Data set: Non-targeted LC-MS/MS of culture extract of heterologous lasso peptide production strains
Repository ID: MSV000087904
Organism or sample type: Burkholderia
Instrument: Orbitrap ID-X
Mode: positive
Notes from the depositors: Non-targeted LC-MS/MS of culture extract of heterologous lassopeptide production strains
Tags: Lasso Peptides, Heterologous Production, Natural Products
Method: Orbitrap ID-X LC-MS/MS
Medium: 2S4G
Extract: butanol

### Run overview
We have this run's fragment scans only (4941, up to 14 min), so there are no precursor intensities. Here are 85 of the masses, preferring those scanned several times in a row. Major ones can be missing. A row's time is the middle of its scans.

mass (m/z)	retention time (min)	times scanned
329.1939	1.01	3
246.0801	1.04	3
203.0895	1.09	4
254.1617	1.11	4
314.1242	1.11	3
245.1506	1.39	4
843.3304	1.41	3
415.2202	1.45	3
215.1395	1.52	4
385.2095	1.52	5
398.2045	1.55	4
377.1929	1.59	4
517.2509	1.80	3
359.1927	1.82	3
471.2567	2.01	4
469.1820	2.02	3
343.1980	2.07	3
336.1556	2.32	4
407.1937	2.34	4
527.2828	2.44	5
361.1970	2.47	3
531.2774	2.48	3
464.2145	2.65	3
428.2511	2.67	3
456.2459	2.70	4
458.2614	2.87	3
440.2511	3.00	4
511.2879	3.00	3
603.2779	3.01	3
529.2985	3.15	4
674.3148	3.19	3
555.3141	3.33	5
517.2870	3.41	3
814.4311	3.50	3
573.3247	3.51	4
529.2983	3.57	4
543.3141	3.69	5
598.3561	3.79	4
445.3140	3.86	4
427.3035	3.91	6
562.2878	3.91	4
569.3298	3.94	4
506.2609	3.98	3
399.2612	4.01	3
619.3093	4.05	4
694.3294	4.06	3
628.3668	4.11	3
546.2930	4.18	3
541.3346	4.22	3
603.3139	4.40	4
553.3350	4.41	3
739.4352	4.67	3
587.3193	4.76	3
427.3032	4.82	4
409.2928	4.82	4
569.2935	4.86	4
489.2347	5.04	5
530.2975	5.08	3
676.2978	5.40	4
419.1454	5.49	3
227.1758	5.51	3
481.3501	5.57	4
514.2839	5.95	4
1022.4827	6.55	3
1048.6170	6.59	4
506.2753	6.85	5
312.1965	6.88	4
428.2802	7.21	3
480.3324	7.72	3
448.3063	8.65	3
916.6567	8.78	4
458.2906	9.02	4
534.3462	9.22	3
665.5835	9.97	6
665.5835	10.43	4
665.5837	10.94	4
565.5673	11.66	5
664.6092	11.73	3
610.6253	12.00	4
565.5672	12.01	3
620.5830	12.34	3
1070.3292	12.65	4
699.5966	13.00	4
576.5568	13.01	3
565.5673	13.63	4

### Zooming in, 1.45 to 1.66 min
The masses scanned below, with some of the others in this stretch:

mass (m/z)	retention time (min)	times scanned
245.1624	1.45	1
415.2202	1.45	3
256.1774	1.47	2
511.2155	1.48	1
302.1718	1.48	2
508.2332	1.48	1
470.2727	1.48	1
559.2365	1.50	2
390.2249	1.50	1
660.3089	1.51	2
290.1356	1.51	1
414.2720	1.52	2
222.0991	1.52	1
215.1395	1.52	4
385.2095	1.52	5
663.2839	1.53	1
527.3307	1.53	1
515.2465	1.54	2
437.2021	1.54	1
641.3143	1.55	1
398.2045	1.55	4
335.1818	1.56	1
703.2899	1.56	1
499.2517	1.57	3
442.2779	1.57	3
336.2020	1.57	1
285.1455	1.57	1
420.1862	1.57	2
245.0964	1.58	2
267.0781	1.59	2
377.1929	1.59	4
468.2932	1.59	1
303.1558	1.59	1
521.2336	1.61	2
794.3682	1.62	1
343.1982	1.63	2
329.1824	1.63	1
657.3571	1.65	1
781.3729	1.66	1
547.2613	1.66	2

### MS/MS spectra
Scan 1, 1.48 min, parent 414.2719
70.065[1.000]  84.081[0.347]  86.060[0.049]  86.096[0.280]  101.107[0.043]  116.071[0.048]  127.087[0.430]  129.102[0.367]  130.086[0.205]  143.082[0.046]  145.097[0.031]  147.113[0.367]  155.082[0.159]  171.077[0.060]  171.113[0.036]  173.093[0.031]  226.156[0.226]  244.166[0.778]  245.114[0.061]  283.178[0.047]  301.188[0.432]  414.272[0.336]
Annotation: C19H36N5O5+; most likely C19H35N5O5 as [M+H]+. No structure assigned. Confidence 1.00.
Assigned peaks:
  70.065 = C4H8N+
  84.081 = C5H10N+
  86.060 = C4H8NO+
  86.096 = C5H12N+
  101.107 = C5H13N2+
  116.071 = C5H10NO2+
  127.087 = C6H11N2O+
  129.102 = C6H13N2O+
  130.086 = C6H12NO2+
  143.082 = C6H11N2O2+
  147.113 = C6H15N2O2+
  155.082 = C7H11N2O2+
  171.077 = C7H11N2O3+
  226.156 = C11H20N3O2+
  244.166 = C11H22N3O3+
  245.114 = C10H17N2O5+
  283.178 = C13H23N4O3+
  301.188 = C13H25N4O4+
  414.272 = precursor

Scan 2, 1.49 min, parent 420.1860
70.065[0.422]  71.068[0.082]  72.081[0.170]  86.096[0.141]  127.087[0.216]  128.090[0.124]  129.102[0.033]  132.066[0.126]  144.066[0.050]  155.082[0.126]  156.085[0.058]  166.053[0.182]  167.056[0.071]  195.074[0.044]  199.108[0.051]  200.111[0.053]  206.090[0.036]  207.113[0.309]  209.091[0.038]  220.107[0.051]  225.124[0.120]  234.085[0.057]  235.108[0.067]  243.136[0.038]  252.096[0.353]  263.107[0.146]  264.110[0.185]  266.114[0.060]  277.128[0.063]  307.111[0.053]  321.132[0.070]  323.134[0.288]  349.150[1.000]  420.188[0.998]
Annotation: Likely CC(NC(=O)C1CCCN1C(=O)CN)C(=O)NCC(=O)N1CCCC1C(=O)O or a close isomer (C17H27N5O6, [M+Na]+). This ion alone may not settle the call. Confidence 0.70.
Assigned peaks:
  70.065 = C4H8N+
  72.081 = C4H10N+
  86.096 = C5H12N+
  127.087 = C6H11N2O+
  132.066 = C5H10NO3+
  144.066 = C6H10NO3+
  155.082 = C7H11N2O2+
  166.053 = C11H6N2+•
  199.108 = C9H15N2O3+
  200.111 = C5H15N5NaO2+
  207.113 = C11H15N2O2+
  234.085 = C9H13N3NaO3+
  235.108 = C12H15N2O3+
  252.096 = C9H15N3NaO4+
  264.110 = C11H14N5O3+
  420.188 = precursor

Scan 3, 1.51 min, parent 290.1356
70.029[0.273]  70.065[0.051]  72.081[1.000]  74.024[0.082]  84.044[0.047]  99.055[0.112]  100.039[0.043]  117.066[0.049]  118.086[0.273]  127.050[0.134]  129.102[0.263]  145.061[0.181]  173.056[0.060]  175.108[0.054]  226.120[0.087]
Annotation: C11H20N3O6+; most likely C11H19N3O6 as [M+H]+. No structure assigned. Confidence 0.98.
Candidates for C11H19N3O6 [M+H]+, with the chance of each:
  Asp-Gly-Val, CC(C)C(NC(=O)CNC(=O)C(N)CC(=O)O)C(=O)O 14%
  CC(C)C(NC(=O)CNC(=O)CC(N)C(=O)O)C(=O)O (in silico) 4%
  other 82%
Assigned peaks:
  70.029 = C3H4NO+
  70.065 = C4H8N+
  72.081 = C4H10N+
  74.024 = C2H4NO2+
  84.044 = C4H6NO+
  99.055 = C4H7N2O+
  100.039 = C4H6NO2+
  117.066 = C4H9N2O2+
  118.086 = C5H12NO2+
  127.050 = C5H7N2O2+
  129.102 = C6H13N2O+
  145.061 = C5H9N2O3+
  173.056 = C6H9N2O4+
  175.108 = C7H15N2O3+

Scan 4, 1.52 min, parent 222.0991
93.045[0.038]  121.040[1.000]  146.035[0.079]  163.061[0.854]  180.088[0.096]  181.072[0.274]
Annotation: C9H12N5O2+; most likely C9H11N5O2 as [M+H]+. No structure assigned. Confidence 1.00.
Candidates for C9H11N5O2 [M+H]+, with the chance of each:
  CC(=O)NCC1C=Nc2[nH]c(=N)nc(O)c21 (in silico) 20%
  other 80%
Assigned peaks:
  121.040 = C6H5N2O+
  146.035 = C7H4N3O+ loss of C2H8N2O
  163.061 = C7H7N4O+ loss of C2H5NO
  180.088 = C7H10N5O+ loss of C2H2O
  181.072 = C7H9N4O2+ loss of C2H3N

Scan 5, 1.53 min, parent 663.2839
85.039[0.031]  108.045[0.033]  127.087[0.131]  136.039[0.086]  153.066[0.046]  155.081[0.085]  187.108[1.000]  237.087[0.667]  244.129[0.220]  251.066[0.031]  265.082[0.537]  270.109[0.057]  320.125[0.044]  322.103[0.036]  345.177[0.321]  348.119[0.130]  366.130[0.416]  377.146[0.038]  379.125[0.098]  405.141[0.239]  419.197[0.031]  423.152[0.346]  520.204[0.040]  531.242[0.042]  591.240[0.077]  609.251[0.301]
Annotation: Mass differences fit 3 H2O to 609.251. Candidate ion formulas, none certain: C26H43N6O14+, score 0.62. If right, neutral C26H42N6O14, [M+H]+. If C26H43N6O14+: assigned ions: 609.251 C26H37N6O11+, 423.152 C18H23N4O8+, 379.125 C16H19N4O7+, 366.130 C16H20N3O7+, 348.119 C16H18N3O6+, 320.125 C15H18N3O5+, 270.109 C11H16N3O5+, 265.082 C12H13N2O5+, 244.129 C10H18N3O4+, 237.087 C11H13N2O4+, 187.108 C8H15N2O3+, 155.081 C7H11N2O2+, 153.066 C7H9N2O2+, 136.039 C7H6NO2+, 127.087 C6H11N2O+. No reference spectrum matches.

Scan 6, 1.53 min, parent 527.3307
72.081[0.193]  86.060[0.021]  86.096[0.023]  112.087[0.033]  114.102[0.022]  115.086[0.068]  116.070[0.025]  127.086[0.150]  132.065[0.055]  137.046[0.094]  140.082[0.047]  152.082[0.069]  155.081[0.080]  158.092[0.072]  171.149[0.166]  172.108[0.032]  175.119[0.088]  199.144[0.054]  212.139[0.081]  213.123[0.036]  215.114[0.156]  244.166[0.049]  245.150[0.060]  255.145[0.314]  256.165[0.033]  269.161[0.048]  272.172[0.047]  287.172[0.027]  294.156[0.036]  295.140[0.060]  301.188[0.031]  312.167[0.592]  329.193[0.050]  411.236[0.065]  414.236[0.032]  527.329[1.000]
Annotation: Tentative composition C23H43N8O6+. Confidence 0.54.
Assigned peaks:
  72.081 = C4H10N+
  112.087 = C5H10N3+
  115.086 = C5H11N2O+
  116.070 = C5H10NO2+
  127.086 = C6H11N2O+
  132.065 = C5H10NO3+
  137.046 = C5H5N4O+
  140.082 = C6H10N3O+
  152.082 = C7H10N3O+
  155.081 = C7H11N2O2+
  158.092 = C6H12N3O2+
  171.149 = C9H19N2O+
  172.108 = C7H14N3O2+
  175.119 = C6H15N4O2+
  199.144 = C10H19N2O2+
  212.139 = C10H18N3O2+
  213.123 = C10H17N2O3+
  215.114 = C8H15N4O3+
  244.166 = C11H22N3O3+
  245.150 = C11H21N2O4+
  255.145 = C11H19N4O3+
  256.165 = C12H22N3O3+
  269.161 = C12H21N4O3+
  272.172 = C11H22N5O3+
  294.156 = C13H20N5O3+
  295.140 = C13H19N4O4+
  301.188 = C13H25N4O4+
  312.167 = C13H22N5O4+
  329.193 = C13H25N6O4+
  411.236 = C18H31N6O5+
  414.236 = C18H32N5O6+
  527.329 = precursor

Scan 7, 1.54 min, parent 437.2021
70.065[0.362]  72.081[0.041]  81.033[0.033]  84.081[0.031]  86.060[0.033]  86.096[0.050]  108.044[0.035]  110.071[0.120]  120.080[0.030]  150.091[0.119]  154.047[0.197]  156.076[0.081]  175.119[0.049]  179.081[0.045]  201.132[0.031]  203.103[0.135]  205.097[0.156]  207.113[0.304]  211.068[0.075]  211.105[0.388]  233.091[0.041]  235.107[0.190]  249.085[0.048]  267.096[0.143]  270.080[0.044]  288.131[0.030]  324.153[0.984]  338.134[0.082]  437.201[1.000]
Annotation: Fragments with one fitting formula: 156.076 C6H10N3O2+, 110.071 C5H8N3+, 86.096 C5H12N+, 70.065 C4H8N+. No formula scored well. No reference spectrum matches.

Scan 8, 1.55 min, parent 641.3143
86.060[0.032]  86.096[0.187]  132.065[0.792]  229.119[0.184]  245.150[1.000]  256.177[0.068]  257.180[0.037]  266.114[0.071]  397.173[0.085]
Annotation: Fragments with one fitting formula: 132.065 C5H10NO3+, 86.096 C5H12N+. No formula scored well. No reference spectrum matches.

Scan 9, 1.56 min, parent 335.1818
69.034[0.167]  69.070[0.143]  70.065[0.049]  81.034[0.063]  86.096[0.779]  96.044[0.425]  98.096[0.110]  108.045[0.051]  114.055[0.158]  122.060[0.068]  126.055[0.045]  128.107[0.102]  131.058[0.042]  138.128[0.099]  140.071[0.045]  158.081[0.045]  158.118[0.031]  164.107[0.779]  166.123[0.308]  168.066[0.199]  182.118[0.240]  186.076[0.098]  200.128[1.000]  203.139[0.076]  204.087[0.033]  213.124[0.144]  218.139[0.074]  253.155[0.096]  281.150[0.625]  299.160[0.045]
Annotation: C14H27N2O7+; most likely C14H26N2O7 as [M+H]+. No structure assigned. Confidence 0.92.
Assigned peaks:
  69.034 = C4H5O+
  69.070 = C5H9+
  70.065 = C4H8N+
  81.034 = C5H5O+
  86.096 = C5H12N+
  96.044 = C5H6NO+
  98.096 = C6H12N+
  108.045 = C6H6NO+
  114.055 = C5H8NO2+
  122.060 = C7H8NO+
  126.055 = C6H8NO2+
  128.107 = C7H14NO+
  138.128 = C9H16N+
  140.071 = C7H10NO2+
  158.081 = C7H12NO3+
  164.107 = C10H14NO+
  166.123 = C10H16NO+
  168.066 = C8H10NO3+
  182.118 = C10H16NO2+
  186.076 = C8H12NO4+
  200.128 = C10H18NO3+
  203.139 = C9H19N2O3+
  213.124 = C10H17N2O3+
  218.139 = C10H20NO4+
  253.155 = C13H21N2O3+
  281.150 = C14H21N2O4+ loss of 3 H2O
  299.160 = C14H23N2O5+ loss of 2 H2O

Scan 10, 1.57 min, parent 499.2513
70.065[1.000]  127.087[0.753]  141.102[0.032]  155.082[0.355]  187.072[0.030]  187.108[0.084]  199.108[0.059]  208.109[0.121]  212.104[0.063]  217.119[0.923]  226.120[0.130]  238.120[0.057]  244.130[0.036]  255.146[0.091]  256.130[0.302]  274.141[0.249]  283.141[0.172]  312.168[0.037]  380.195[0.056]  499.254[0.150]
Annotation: C21H35N6O8+; most likely C21H34N6O8 as [M+H]+. No structure assigned. Confidence 0.99.
Candidates for C21H34N6O8 [M+H]+, with the chance of each:
  CC(NC(=O)C1CCCN1C(=O)CN)C(=O)NCC(=O)N1CCCC1C(=O)NC(C(=O)O)C(C)O (in silico) 11%
  other 89%
Assigned peaks:
  70.065 = C4H8N+
  127.087 = C6H11N2O+
  155.082 = C7H11N2O2+
  187.108 = C8H15N2O3+
  199.108 = C9H15N2O3+
  208.109 = C10H14N3O2+
  212.104 = C9H14N3O3+
  226.120 = C10H16N3O3+
  238.120 = C11H16N3O3+
  255.146 = C11H19N4O3+
  256.130 = C11H18N3O4+
  283.141 = C14H21NO5+•
  499.254 = precursor

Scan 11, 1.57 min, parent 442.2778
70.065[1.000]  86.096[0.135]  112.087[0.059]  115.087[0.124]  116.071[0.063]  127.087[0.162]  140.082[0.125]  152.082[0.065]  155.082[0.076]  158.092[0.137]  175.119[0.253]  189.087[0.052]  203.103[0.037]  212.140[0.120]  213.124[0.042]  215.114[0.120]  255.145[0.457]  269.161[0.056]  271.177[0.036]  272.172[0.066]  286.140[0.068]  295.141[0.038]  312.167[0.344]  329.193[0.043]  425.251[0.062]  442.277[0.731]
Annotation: C19H36N7O5+; most likely C19H35N7O5 as [M+H]+. No structure assigned. Confidence 1.00. Likely class: Polypeptides.
Assigned peaks:
  70.065 = C4H8N+
  86.096 = C5H12N+
  112.087 = C5H10N3+
  115.087 = C5H11N2O+
  116.071 = C5H10NO2+
  127.087 = C6H11N2O+
  140.082 = C6H10N3O+
  152.082 = C7H10N3O+
  155.082 = C7H11N2O2+
  158.092 = C6H12N3O2+
  175.119 = C6H15N4O2+
  189.087 = C7H13N2O4+
  212.140 = C10H18N3O2+
  213.124 = C10H17N2O3+
  215.114 = C8H15N4O3+
  255.145 = C11H19N4O3+
  269.161 = C12H21N4O3+
  272.172 = C11H22N5O3+
  286.140 = C12H20N3O5+
  312.167 = C13H22N5O4+
  329.193 = C13H25N6O4+
  425.251 = C19H33N6O5+ loss of NH3
  442.277 = precursor

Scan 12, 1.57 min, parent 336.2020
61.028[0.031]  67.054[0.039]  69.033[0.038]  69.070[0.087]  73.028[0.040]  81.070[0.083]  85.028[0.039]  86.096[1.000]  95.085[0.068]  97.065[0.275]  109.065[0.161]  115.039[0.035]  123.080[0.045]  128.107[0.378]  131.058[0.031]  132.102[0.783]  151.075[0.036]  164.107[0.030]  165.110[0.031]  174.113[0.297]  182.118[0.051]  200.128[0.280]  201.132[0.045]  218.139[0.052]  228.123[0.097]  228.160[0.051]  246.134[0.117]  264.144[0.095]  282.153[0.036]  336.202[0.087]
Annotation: Ion formula C15H30NO7+; adduct and structure open. Confidence 0.98.
Assigned peaks:
  69.070 = C5H9+
  81.070 = C6H9+
  86.096 = C5H12N+
  95.085 = C7H11+
  97.065 = C6H9O+
  109.065 = C7H9O+
  123.080 = C8H11O+
  128.107 = C7H14NO+
  132.102 = C6H14NO2+
  174.113 = C8H16NO3+
  182.118 = C10H16NO2+
  200.128 = C10H18NO3+
  218.139 = C10H20NO4+
  228.160 = C12H22NO3+
  246.134 = C11H20NO5+ loss of C4H10O2
  264.144 = C11H22NO6+ loss of C4H8O
  336.202 = precursor

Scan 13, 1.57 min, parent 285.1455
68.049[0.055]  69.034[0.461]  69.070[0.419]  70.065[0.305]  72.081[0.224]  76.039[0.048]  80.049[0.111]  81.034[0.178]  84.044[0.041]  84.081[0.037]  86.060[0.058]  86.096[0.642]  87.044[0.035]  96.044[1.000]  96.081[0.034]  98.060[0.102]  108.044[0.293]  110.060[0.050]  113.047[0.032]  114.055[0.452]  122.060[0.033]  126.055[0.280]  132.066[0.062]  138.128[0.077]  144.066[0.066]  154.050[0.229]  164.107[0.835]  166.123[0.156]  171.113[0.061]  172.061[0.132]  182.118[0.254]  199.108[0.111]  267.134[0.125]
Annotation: Mass differences fit H2O to 267.134. Candidate ion formulas, none certain: C13H21N2O5+, score 0.87. If right, neutral C13H20N2O5, [M+H]+. If C13H21N2O5+: fragment formulas: 267.134 C13H19N2O4+, 199.108 C9H15N2O3+, 182.118 C10H16NO2+, 172.061 C7H10NO4+, 171.113 C8H15N2O2+, 166.123 C10H16NO+, 164.107 C10H14NO+, 154.050 C7H8NO3+, 144.066 C6H10NO3+, 138.128 C9H16N+, 132.066 C5H10NO3+, 126.055 C6H8NO2+, 114.055 C5H8NO2+, 110.060 C6H8NO+, 108.044 C6H6NO+, 98.060 C5H8NO+, 96.044 C5H6NO+, 86.096 C5H12N+, 86.060 C4H8NO+, 84.044 C4H6NO+, 81.034 C5H5O+, 80.049 C5H6N+, 76.039 C2H6NO2+, 72.081 C4H10N+, 70.065 C4H8N+, 69.070 C5H9+, 69.034 C4H5O+, 68.049 C4H6N+. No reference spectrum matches.

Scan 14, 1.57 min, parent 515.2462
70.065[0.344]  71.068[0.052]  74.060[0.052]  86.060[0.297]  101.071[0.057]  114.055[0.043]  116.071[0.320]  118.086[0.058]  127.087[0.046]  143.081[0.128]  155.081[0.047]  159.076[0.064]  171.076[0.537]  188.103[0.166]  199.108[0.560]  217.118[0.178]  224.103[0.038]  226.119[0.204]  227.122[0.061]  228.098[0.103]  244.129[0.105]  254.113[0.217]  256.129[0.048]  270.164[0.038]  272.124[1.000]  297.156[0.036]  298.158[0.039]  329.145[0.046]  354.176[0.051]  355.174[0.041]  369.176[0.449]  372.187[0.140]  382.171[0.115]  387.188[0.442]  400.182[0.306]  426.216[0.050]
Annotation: C21H35N6O9+; most likely C21H34N6O9 as [M+H]+. No structure assigned. Confidence 0.95.
Assigned peaks:
  70.065 = C4H8N+
  74.060 = C3H8NO+
  86.060 = C4H8NO+
  101.071 = C4H9N2O+
  114.055 = C5H8NO2+
  116.071 = C5H10NO2+
  118.086 = C5H12NO2+
  127.087 = C6H11N2O+
  143.081 = C6H11N2O2+
  155.081 = C7H11N2O2+
  159.076 = C6H11N2O3+
  171.076 = C7H11N2O3+
  188.103 = C7H14N3O3+
  199.108 = C9H15N2O3+
  217.118 = C9H17N2O4+
  226.119 = C10H16N3O3+
  228.098 = C9H14N3O4+
  244.129 = C10H18N3O4+
  254.113 = C11H16N3O4+
  256.129 = C11H18N3O4+
  272.124 = C11H18N3O5+
  329.145 = C13H21N4O6+
  369.176 = C16H25N4O6+
  372.187 = C15H26N5O6+
  382.171 = C16H24N5O6+
  387.188 = C16H27N4O7+
  400.182 = C16H26N5O7+

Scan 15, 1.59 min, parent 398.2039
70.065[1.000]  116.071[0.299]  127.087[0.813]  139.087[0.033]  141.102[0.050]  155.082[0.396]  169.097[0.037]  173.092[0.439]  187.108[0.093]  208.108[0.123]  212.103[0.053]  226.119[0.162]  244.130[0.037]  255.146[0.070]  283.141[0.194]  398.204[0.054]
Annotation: Appears at about the same time as scan 2, and the two masses fit one molecule, C17H27N5O6, as [M+Na]+ there and [M+H]+ here. Likely CC(NC(=O)C1CCCN1C(=O)CN)C(=O)NCC(=O)N1CCCC1C(=O)O or a close isomer (C17H27N5O6, [M+H]+). Confidence 0.78.
Assigned peaks:
  70.065 = C4H8N+
  116.071 = C5H10NO2+
  127.087 = C6H11N2O+
  141.102 = C7H13N2O+
  155.082 = C7H11N2O2+
  173.092 = C7H13N2O3+
  187.108 = C8H15N2O3+
  208.108 = C10H14N3O2+
  212.103 = C9H14N3O3+
  226.119 = C10H16N3O3+
  255.146 = C11H19N4O3+
  283.141 = C12H19N4O4+
  398.204 = precursor

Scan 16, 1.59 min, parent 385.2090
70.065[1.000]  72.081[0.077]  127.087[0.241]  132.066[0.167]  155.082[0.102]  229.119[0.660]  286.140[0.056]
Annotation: C17H29N4O6+; most likely C17H28N4O6 as [M+H]+. No structure assigned. Confidence 0.99.
Candidates for C17H28N4O6 [M+H]+, with the chance of each:
  CC(C)C(N)C(=O)NCC(=O)N1CCCC1C(=O)N1CC(O)CC1C(=O)O (in silico) 19%
  other 81%
Assigned peaks:
  70.065 = C4H8N+
  72.081 = C4H10N+
  127.087 = C6H11N2O+
  132.066 = C5H10NO3+
  155.082 = C7H11N2O2+
  229.119 = C10H17N2O4+
  286.140 = C12H20N3O5+ loss of C5H9NO

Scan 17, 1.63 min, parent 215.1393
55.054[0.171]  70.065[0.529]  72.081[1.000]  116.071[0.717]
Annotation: [M+H]+ of Valylproline (C10H18N2O3); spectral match. CC(C)C(N)C(=O)N1CCCC1C(=O)O.
Assigned peaks:
  55.054 = C4H7+
  70.065 = C4H8N+ pyrrolinium (proline/pyrrolidine immonium)
  72.081 = C4H10N+ valine immonium
  116.071 = C5H10NO2+ from *N1CCCC1C(=O)O

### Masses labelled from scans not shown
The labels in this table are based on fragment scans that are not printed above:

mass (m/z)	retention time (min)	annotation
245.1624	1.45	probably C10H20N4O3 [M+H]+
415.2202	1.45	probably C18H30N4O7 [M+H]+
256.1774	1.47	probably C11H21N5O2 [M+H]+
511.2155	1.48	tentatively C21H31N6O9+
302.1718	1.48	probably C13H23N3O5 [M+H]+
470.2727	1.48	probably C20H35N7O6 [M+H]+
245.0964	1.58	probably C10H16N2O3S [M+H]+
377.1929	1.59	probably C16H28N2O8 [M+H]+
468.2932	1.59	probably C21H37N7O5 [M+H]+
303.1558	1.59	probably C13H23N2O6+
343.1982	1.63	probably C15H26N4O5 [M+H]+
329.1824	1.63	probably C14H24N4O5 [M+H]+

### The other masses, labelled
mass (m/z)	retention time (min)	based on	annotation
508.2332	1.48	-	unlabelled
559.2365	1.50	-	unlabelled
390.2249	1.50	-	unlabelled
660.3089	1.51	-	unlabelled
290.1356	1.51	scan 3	probably C11H19N3O6 [M+H]+
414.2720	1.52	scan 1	probably C19H35N5O5 [M+H]+
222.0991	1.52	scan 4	probably C9H11N5O2 [M+H]+
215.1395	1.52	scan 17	putatively Valylproline, C10H18N2O3 [M+H]+
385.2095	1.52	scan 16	probably C17H28N4O6 [M+H]+
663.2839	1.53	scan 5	unlabelled
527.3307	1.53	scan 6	tentatively C23H43N8O6+
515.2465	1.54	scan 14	probably C21H34N6O9 [M+H]+
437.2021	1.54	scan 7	unlabelled
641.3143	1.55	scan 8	unlabelled
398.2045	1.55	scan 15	likely CC(NC(=O)C1CCCN1C(=O)CN)C(=O)NCC(=O)N1CCCC1C(=O)O or an isomer, C17H27N5O6 [M+H]+
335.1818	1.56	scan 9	probably C14H26N2O7 [M+H]+
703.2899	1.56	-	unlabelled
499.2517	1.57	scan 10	probably C21H34N6O8 [M+H]+
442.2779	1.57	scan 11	probably C19H35N7O5 [M+H]+
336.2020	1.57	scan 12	C15H30NO7+
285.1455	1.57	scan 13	unlabelled
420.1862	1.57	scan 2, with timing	probably [M+Na]+ of the molecule that gives 398.2045 (C17H27N5O6)
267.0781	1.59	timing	probably [M+Na]+ of the molecule that gives 245.0964 (C10H16N2O3S)
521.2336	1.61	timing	probably [M+Na]+ of the molecule that gives 499.2517 (C21H34N6O8)
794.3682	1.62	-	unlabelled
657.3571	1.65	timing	probably [2M+H]+ of the molecule that gives 329.1824 (C14H24N4O5)
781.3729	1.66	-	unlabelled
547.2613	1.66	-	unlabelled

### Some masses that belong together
- At 1.55 min, 2 masses probably come from one molecule, likely CC(NC(=O)C1CCCN1C(=O)CN)C(=O)NCC(=O)N1CCCC1C(=O)O or an isomer (C17H27N5O6): 398.2045 [M+H]+ and 420.1862 [M+Na]+.
- At 1.57 min, 2 masses probably come from one molecule, C21H34N6O8: 499.2517 [M+H]+ and 521.2336 [M+Na]+.
- At 1.58 min, 2 masses probably come from one molecule, C10H16N2O3S: 245.0964 [M+H]+ and 267.0781 [M+Na]+.
- At 1.63 min, 2 masses probably come from one molecule, C14H24N4O5: 329.1824 [M+H]+ and 657.3571 [2M+H]+.